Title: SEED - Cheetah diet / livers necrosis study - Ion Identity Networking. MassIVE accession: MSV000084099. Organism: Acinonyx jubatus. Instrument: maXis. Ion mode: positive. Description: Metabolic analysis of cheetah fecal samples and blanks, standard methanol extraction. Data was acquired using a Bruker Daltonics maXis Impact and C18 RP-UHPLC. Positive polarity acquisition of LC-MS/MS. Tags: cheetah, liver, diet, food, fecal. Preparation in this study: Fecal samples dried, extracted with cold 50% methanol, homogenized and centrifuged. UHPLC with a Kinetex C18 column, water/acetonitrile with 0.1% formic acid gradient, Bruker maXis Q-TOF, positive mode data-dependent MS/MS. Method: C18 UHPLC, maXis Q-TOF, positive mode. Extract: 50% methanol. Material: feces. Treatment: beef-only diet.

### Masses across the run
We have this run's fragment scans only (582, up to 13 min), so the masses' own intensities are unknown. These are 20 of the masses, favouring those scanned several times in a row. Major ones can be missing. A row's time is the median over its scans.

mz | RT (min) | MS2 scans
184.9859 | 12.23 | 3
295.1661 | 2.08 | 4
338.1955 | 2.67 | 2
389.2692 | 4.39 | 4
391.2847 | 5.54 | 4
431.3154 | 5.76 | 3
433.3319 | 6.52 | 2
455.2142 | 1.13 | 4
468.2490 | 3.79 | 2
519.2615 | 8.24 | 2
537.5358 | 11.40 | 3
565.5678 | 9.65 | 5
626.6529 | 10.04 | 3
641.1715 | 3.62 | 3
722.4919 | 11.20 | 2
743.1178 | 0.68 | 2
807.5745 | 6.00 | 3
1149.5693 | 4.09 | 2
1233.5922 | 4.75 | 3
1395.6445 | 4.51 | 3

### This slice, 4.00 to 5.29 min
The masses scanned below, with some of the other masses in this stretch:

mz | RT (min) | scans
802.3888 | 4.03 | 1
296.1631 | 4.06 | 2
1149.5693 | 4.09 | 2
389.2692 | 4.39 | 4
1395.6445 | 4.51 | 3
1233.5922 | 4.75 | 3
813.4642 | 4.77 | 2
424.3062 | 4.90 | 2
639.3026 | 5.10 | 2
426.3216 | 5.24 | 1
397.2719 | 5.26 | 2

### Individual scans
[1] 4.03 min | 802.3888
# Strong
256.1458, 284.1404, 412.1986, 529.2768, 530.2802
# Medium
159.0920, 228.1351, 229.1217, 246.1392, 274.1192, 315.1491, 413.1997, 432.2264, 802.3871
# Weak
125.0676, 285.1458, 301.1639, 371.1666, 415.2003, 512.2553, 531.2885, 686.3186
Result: Fragment formulas: 315.1491 C21H19N2O+, 284.1404 C16H18N3O2+, 274.1192 C14H16N3O3+, 256.1458 C15H18N3O+, 228.1351 C10H18N3O3+, 159.0920 C10H11N2+. C40H52N9O9+; most likely C40H51N9O9 as [M+H]+. No structure assigned. Confidence 0.92. Class: Carboxylic acids and derivatives.
Possible structures for C40H51N9O9 [M+H]+ (probability):
  CC(C)C(NC(=O)C(CCC(N)=O)NC(=O)C(Cc1c[nH]c2ccccc12)NC(=O)C1CCCN1C(=O)C(Cc1c[nH]c2ccccc12)NC(=O)C(N)CO)C(=O)O (in silico), p=0.18
  not listed, p=0.82

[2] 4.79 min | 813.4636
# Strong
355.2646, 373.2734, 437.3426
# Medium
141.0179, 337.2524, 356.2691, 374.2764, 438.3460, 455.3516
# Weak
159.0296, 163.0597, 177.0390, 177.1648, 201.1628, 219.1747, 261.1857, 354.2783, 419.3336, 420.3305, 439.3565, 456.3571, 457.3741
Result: Assigned ions: 437.3426 C30H45O2+, 373.2734 C24H37O3+, 355.2646 C24H35O2+. C42H69O15+; most likely C42H68O15 as [M+H]+. No structure assigned. Confidence 0.92.

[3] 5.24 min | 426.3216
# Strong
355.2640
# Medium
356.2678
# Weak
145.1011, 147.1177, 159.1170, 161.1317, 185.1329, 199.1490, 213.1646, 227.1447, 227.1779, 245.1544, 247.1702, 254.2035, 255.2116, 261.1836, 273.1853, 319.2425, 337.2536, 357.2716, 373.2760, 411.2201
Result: Fragments: 373.2760 C24H37O3+, 355.2640 C24H35O2+, 337.2536 C24H33O+, 213.1646 C16H21+, 159.1170 C12H15+, 145.1011 C11H13+. cholic acid, CC(CCC(=O)O)C1CCC2C3C(O)CC4CC(O)CCC4(C)C3CC(O)C12C or a close isomer (C24H40O5, [M+NH4]+). Confidence 0.98. Class: Steroids and steroid derivatives.
Possible structures for C24H40O5 [M+NH4]+ (probability):
  cholic acid, CC(CCC(=O)O)C1CCC2C3C(O)CC4CC(O)CCC4(C)C3CC(O)C12C, p=0.45
  Muricholic acid, CC(CCC(=O)O)C1CCC2C3C(O)C(O)C4CC(O)CCC4(C)C3CCC12C, p=0.10
  CC(CCC(=O)O)C1C(O)CC2C3C(O)CC4CCCCC4(C)C3CC(O)C21C, p=0.07
  CC(CCC(=O)O)C1CC(O)C2C3CCC4CC(O)CCC4(C)C3C(O)CC12C, p=0.05
  1,3,12-Trihydroxycholan-24-oic acid, CC(CCC(=O)O)C1CCC2C3CCC4CC(O)CC(O)C4(C)C3CC(O)C12C, p=0.04
  not listed, p=0.29

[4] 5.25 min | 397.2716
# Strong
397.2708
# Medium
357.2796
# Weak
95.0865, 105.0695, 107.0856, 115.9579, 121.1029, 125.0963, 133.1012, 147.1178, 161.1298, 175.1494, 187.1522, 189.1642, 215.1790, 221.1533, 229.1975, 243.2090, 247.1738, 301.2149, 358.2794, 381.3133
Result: Fragments: 357.2796 C24H37O2+, 189.1642 C14H21+, 147.1178 C11H15+, 105.0695 C8H9+. Ion formula C24H38NaO3+; adduct and structure open. Confidence 0.93.

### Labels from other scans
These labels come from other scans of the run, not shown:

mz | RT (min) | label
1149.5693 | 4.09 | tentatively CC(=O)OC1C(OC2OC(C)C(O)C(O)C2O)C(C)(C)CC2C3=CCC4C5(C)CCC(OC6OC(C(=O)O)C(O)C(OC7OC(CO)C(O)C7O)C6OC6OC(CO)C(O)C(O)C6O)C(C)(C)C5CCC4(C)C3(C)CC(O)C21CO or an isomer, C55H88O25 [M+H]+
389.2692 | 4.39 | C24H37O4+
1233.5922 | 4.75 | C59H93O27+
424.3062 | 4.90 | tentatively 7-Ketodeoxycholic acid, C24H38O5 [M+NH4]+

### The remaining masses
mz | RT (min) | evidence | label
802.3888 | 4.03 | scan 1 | probably C40H51N9O9 [M+H]+
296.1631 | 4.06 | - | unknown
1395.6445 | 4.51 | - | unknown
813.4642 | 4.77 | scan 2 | probably C42H68O15 [M+H]+
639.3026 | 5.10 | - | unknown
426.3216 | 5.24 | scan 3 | cholic acid or an isomer, C24H40O5 [M+NH4]+
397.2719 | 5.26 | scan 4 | C24H38NaO3+